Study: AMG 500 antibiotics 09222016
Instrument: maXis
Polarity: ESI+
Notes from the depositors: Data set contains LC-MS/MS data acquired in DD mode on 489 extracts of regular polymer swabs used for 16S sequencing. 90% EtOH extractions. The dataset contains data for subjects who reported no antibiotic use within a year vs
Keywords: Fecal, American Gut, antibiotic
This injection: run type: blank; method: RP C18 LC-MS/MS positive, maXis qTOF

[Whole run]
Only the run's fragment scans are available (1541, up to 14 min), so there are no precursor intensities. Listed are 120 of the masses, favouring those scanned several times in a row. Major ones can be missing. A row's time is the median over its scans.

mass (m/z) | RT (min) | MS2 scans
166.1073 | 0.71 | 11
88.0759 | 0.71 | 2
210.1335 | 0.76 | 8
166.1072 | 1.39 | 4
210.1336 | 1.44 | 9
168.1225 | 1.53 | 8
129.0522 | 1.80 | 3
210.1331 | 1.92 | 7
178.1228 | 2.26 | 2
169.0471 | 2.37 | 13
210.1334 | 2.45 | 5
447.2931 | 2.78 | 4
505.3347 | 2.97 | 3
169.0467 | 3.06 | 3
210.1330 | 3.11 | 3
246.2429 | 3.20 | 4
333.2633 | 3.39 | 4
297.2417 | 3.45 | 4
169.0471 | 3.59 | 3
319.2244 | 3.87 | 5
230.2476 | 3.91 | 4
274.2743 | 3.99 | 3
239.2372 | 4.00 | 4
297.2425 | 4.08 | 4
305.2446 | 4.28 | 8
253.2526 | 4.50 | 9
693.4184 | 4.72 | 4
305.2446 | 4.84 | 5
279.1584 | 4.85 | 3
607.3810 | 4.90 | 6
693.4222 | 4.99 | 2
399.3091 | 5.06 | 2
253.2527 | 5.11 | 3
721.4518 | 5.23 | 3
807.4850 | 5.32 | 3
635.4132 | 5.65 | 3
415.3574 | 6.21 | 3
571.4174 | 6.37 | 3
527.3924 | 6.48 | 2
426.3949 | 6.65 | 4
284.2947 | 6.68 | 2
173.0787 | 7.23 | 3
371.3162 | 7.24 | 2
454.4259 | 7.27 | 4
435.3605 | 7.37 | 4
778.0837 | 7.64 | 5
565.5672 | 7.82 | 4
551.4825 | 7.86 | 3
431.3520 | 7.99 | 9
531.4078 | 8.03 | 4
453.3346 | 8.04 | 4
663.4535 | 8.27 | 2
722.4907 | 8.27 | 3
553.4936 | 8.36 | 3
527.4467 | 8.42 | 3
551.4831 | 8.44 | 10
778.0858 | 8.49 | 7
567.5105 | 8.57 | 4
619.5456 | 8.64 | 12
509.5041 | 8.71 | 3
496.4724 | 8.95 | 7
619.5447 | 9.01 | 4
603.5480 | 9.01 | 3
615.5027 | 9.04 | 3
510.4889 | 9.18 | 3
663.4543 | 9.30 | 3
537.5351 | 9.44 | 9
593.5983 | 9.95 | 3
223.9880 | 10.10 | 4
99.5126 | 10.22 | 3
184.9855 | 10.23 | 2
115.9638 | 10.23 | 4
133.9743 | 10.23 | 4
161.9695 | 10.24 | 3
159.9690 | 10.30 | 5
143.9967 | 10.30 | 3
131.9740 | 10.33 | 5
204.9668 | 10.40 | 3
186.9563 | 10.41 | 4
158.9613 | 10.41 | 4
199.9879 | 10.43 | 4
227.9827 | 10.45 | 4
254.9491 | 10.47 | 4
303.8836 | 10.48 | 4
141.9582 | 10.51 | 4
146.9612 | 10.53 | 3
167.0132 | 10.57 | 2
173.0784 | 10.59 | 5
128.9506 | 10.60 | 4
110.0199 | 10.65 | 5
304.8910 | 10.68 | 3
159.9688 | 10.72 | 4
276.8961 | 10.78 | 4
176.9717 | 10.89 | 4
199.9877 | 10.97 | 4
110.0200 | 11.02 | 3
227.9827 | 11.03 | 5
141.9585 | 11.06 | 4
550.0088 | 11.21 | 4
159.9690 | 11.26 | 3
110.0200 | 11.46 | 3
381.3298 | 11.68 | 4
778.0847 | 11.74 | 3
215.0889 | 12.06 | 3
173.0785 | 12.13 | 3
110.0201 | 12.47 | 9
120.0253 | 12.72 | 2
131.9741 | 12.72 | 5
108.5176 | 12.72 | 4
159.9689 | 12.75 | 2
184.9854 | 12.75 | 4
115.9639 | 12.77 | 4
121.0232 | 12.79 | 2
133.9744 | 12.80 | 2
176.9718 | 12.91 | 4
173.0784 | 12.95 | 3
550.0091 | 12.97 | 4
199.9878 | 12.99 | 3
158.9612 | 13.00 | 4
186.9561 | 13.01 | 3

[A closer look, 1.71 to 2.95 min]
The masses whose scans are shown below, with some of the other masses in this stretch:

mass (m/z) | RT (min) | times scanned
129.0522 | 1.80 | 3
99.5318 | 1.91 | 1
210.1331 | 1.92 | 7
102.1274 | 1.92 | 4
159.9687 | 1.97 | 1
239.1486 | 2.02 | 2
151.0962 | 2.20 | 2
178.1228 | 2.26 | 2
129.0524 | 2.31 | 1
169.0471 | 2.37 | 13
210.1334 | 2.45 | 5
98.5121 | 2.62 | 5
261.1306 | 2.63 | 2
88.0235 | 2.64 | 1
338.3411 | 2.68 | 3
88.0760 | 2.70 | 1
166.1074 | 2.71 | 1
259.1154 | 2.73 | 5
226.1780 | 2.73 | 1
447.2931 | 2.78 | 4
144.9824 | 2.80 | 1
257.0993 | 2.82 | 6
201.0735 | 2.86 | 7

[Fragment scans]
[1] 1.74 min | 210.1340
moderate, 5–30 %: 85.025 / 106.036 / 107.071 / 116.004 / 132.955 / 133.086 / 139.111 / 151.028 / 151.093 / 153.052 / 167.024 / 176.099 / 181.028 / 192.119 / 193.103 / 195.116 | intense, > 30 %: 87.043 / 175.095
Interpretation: Ion C8H20NO5+, likely [M+NH4]+ of C8H16O5; structure open. A better scan would help confirm this. Estimated probability 0.92.
Annotated peaks: 175.095 = C8H15O4+ (loss of H2O + NH3) | 133.086 = C6H13O3+ (loss of C2H7NO2) | 107.071 = C4H11O3+ | 87.043 = C4H7O2+
Chance of each structure for C8H16O5 [M+NH4]+: 2-[2-[2-(2-hydroxyethoxy)ethoxy]ethoxy]acetaldehyde, O=CCOCCOCCOCCO (15%) | 1,4,7,10-tetraoxacyclododecan-2-ol, OC1COCCOCCOCCO1 (5%) | 2-[2-(2-hydroxyethoxy)ethoxy]ethyl acetate, CC(=O)OCCOCCOCCO (5%) | something else (75%)

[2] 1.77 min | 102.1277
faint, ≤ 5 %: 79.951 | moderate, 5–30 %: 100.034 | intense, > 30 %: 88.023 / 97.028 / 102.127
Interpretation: Ion formula probably C6H16N+. Much of the strong signal is not assigned to this ion.

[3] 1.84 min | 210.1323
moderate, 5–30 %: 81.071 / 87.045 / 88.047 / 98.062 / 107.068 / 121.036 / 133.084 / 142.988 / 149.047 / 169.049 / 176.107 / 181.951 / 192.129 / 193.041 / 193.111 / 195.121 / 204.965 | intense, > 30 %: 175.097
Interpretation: Ion formula probably C8H20NO5+. A better scan would help confirm this.

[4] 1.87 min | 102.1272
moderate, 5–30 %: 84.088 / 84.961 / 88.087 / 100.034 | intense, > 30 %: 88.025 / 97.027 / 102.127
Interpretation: Ion formula probably C6H16N+.

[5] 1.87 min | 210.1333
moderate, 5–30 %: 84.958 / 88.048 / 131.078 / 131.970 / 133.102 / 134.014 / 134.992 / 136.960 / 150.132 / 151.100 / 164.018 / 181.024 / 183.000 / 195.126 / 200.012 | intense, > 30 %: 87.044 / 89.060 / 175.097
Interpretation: Ion formula probably C8H20NO5+. Much of the strong signal is not assigned to this ion.

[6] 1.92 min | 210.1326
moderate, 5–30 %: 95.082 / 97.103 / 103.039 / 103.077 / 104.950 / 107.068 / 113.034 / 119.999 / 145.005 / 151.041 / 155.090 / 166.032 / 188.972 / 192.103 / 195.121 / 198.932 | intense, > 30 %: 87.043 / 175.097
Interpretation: Ion C8H20NO5+, likely [M+NH4]+ of C8H16O5; structure open. A better scan would help confirm this. Estimated probability 0.90.
Annotated peaks: 175.097 = C8H15O4+ (loss of H2O + NH3) | 103.039 = C4H7O3+ | 87.043 = C4H7O2+
Chance of each structure for C8H16O5 [M+NH4]+: 2-[2-[2-(2-hydroxyethoxy)ethoxy]ethoxy]acetaldehyde, O=CCOCCOCCOCCO (15%) | 1,4,7,10-tetraoxacyclododecan-2-ol, OC1COCCOCCOCCO1 (5%) | 2-[2-(2-hydroxyethoxy)ethoxy]ethyl acetate, CC(=O)OCCOCCOCCO (5%) | something else (75%)

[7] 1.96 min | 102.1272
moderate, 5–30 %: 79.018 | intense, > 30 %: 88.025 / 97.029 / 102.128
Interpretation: Ion formula probably C6H16N+. A better scan would help confirm this.

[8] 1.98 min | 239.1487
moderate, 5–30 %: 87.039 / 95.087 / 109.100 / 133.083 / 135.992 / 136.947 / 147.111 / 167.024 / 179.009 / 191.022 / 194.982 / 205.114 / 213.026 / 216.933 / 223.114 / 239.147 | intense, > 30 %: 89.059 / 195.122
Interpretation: [M+H]+ of C10H22O6; a weak lead is pentaethylene glycol, OCCOCCOCCOCCOCCO or something close to it.

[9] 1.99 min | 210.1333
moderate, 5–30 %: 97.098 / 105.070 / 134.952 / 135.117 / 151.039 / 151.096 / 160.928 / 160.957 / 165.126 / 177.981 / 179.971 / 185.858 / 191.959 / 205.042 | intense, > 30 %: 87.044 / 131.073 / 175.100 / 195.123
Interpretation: Ion formula probably C8H20NO5+.

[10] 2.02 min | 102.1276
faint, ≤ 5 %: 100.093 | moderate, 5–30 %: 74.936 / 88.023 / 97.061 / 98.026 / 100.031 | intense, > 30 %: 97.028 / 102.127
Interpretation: Ion formula probably C6H16N+.

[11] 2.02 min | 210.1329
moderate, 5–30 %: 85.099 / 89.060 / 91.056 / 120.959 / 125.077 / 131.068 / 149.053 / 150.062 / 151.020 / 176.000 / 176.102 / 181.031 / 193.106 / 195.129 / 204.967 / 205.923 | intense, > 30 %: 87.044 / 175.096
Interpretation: Ion formula probably C8H20NO5+. Estimated probability 0.84.
Annotated peaks: 193.106 = C8H17O5+ (loss of NH3) | 175.096 = C8H15O4+ (loss of H2O + NH3) | 89.060 = C4H9O2+ | 87.044 = C4H7O2+

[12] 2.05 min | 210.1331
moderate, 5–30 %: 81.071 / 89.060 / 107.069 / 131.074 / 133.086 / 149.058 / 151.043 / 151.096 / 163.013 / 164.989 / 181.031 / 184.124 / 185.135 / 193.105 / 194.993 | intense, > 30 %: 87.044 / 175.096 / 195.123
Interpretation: Ion C8H20NO5+, likely [M+NH4]+ of C8H16O5; structure open. Estimated probability 0.93.
Annotated peaks: 175.096 = C8H15O4+ (loss of H2O + NH3) | 151.096 = C6H15O4+ (loss of C2H5NO) | 133.086 = C6H13O3+ (loss of C2H7NO2) | 107.069 = C4H11O3+ | 89.060 = C4H9O2+ | 87.044 = C4H7O2+ | 81.071 = C6H9+
Chance of each structure for C8H16O5 [M+NH4]+: 2-[2-[2-(2-hydroxyethoxy)ethoxy]ethoxy]acetaldehyde, O=CCOCCOCCOCCO (9%) | 1,4,7,10-tetraoxacyclododecan-2-ol, OC1COCCOCCOCCO1 (6%) | 2-[2-(2-hydroxyethoxy)ethoxy]ethyl acetate, CC(=O)OCCOCCOCCO (5%) | something else (80%)

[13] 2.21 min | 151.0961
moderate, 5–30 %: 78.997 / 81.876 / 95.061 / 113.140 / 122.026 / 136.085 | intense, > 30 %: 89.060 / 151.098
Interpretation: Ion C6H15O4+, likely [M+H]+ of C6H14O4; structure open. Estimated probability 0.96.
Annotated peaks: 151.098 = C6H15O4+ precursor | 89.060 = C4H9O2+ (loss of C2H6O2)
Chance of each structure for C6H14O4 [M+H]+: Triethylene glycol, OCCOCCOCCO (49%) | something else (51%)

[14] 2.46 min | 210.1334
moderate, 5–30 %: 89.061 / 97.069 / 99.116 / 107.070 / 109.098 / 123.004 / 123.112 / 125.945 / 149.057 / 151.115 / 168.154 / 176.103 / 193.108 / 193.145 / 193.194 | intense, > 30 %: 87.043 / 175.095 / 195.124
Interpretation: Ion formula probably C8H20NO5+. A better scan would help confirm this.

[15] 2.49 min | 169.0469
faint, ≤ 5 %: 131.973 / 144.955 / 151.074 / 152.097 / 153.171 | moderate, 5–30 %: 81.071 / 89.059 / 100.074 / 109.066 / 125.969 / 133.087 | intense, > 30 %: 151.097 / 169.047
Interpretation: Ion formula probably C6H10NaO4+.

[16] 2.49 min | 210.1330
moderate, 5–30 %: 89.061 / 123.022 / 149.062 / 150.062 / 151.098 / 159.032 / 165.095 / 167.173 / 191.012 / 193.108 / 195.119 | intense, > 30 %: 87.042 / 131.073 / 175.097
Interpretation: Ion formula probably C8H20NO5+. A better scan would help confirm this.

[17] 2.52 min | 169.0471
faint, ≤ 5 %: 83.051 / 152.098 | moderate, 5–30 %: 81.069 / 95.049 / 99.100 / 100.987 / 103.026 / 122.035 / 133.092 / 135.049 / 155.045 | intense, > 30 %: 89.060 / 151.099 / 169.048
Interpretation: Ion formula probably C6H10NaO4+.

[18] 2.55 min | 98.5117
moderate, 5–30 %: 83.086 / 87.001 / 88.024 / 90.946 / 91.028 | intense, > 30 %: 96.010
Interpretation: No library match. No formula scored well.

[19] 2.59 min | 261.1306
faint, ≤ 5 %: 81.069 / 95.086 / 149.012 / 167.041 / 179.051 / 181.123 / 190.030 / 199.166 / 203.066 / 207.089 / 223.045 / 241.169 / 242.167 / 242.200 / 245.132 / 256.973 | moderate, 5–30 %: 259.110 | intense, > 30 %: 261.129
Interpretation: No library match. No formula scored well. Small ions: 95.086 C7H11+, 81.069 C6H9+.

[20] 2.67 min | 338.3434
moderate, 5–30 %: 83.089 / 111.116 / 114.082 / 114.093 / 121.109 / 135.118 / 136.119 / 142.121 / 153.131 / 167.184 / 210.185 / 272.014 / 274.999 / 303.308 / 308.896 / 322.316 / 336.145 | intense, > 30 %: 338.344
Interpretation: Ion formula probably C22H44NO+. A better scan would help confirm this.

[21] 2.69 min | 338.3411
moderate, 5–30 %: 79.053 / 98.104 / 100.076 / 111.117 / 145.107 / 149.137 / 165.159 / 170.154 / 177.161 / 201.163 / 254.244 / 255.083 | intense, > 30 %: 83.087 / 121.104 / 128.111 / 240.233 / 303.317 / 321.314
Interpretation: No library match. No formula scored well. Precursor loses NH3 to 321.314. Small ions: 111.117 C8H15+.

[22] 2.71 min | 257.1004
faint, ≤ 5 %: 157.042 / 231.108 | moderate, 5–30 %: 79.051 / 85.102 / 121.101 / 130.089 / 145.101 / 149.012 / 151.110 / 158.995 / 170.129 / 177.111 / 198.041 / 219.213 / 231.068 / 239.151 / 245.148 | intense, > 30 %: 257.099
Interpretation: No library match. No formula scored well. Small ions: 145.101 C11H13+, 121.101 C9H13+, 85.102 C6H13+.

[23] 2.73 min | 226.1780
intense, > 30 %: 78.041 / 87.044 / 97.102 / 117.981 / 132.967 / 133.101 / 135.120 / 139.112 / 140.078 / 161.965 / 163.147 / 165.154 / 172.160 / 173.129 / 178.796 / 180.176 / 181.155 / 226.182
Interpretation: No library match. No formula scored well. Small ions: 163.147 C12H19+.

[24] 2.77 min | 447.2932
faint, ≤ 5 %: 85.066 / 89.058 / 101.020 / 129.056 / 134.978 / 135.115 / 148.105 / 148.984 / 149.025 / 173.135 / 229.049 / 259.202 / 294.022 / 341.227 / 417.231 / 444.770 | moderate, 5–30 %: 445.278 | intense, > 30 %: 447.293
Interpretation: Ion formula probably C21H44NaO8+. This ion alone may not settle the call.

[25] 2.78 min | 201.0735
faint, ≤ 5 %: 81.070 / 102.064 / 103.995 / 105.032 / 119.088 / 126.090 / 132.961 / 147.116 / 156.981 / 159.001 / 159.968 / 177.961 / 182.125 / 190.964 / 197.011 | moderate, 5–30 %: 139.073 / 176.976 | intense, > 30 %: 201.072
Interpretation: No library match. No formula scored well.

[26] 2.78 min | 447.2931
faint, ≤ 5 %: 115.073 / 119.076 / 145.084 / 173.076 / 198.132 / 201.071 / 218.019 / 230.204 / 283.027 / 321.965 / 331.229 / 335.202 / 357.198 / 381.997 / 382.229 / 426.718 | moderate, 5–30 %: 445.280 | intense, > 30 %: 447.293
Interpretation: Ion formula probably C21H44NaO8+. This ion alone may not settle the call.

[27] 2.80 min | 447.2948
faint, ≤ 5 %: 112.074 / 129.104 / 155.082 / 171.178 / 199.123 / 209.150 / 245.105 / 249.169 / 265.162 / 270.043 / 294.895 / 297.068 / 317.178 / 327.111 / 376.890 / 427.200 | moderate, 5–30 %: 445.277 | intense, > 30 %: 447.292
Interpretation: Ion formula probably C21H44NaO8+. This ion alone may not settle the call.

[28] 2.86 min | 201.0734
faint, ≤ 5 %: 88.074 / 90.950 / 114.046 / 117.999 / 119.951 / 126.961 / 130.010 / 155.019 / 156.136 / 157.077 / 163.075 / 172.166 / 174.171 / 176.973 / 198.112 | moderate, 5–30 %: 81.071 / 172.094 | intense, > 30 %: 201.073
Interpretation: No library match. No formula scored well.

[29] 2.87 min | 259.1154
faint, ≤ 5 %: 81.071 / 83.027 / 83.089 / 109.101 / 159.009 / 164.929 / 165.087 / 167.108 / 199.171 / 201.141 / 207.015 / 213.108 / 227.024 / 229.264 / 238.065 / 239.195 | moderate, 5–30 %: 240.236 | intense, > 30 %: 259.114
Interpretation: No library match. No formula scored well. Small ions: 109.101 C8H13+.

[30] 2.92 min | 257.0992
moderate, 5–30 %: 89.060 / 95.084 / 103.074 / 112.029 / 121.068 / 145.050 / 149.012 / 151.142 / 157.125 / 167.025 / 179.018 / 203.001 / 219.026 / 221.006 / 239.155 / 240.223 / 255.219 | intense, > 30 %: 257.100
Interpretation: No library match. No formula scored well. Small ions: 89.060 C4H9O2+.

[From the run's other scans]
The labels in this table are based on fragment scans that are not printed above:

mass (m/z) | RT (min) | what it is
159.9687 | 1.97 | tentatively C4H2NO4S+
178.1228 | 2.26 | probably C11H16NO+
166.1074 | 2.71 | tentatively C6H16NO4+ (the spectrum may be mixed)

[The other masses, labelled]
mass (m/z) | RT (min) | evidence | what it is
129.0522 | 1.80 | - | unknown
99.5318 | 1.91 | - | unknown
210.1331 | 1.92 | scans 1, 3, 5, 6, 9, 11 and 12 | probably C8H16O5 [M+NH4]+
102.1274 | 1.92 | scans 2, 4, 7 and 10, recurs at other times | tentatively C6H16N+ (the spectrum may be mixed) (perhaps background, or a peak's tail)
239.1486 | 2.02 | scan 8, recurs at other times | tentatively pentaethylene glycol or an isomer, C10H22O6 [M+H]+, usually a lab contaminant (perhaps background, or a peak's tail)
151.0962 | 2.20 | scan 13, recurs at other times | probably C6H14O4 [M+H]+ (perhaps background, or a peak's tail)
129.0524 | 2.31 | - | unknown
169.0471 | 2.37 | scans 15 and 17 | tentatively C6H10NaO4+
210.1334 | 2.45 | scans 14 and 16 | tentatively C8H20NO5+
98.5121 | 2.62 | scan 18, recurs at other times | unknown (perhaps background, or a peak's tail)
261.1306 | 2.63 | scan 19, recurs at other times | unknown (perhaps background, or a peak's tail)
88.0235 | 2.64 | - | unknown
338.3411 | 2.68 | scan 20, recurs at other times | tentatively C22H44NO+ (perhaps background, or a peak's tail)
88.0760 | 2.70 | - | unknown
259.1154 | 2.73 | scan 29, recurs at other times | unknown (perhaps background, or a peak's tail)
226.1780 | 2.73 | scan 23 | unknown
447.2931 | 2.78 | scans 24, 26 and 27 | tentatively C21H44NaO8+
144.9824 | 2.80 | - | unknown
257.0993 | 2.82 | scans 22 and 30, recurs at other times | unknown (perhaps background, or a peak's tail)
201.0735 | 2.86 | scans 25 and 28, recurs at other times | unknown (perhaps background, or a peak's tail)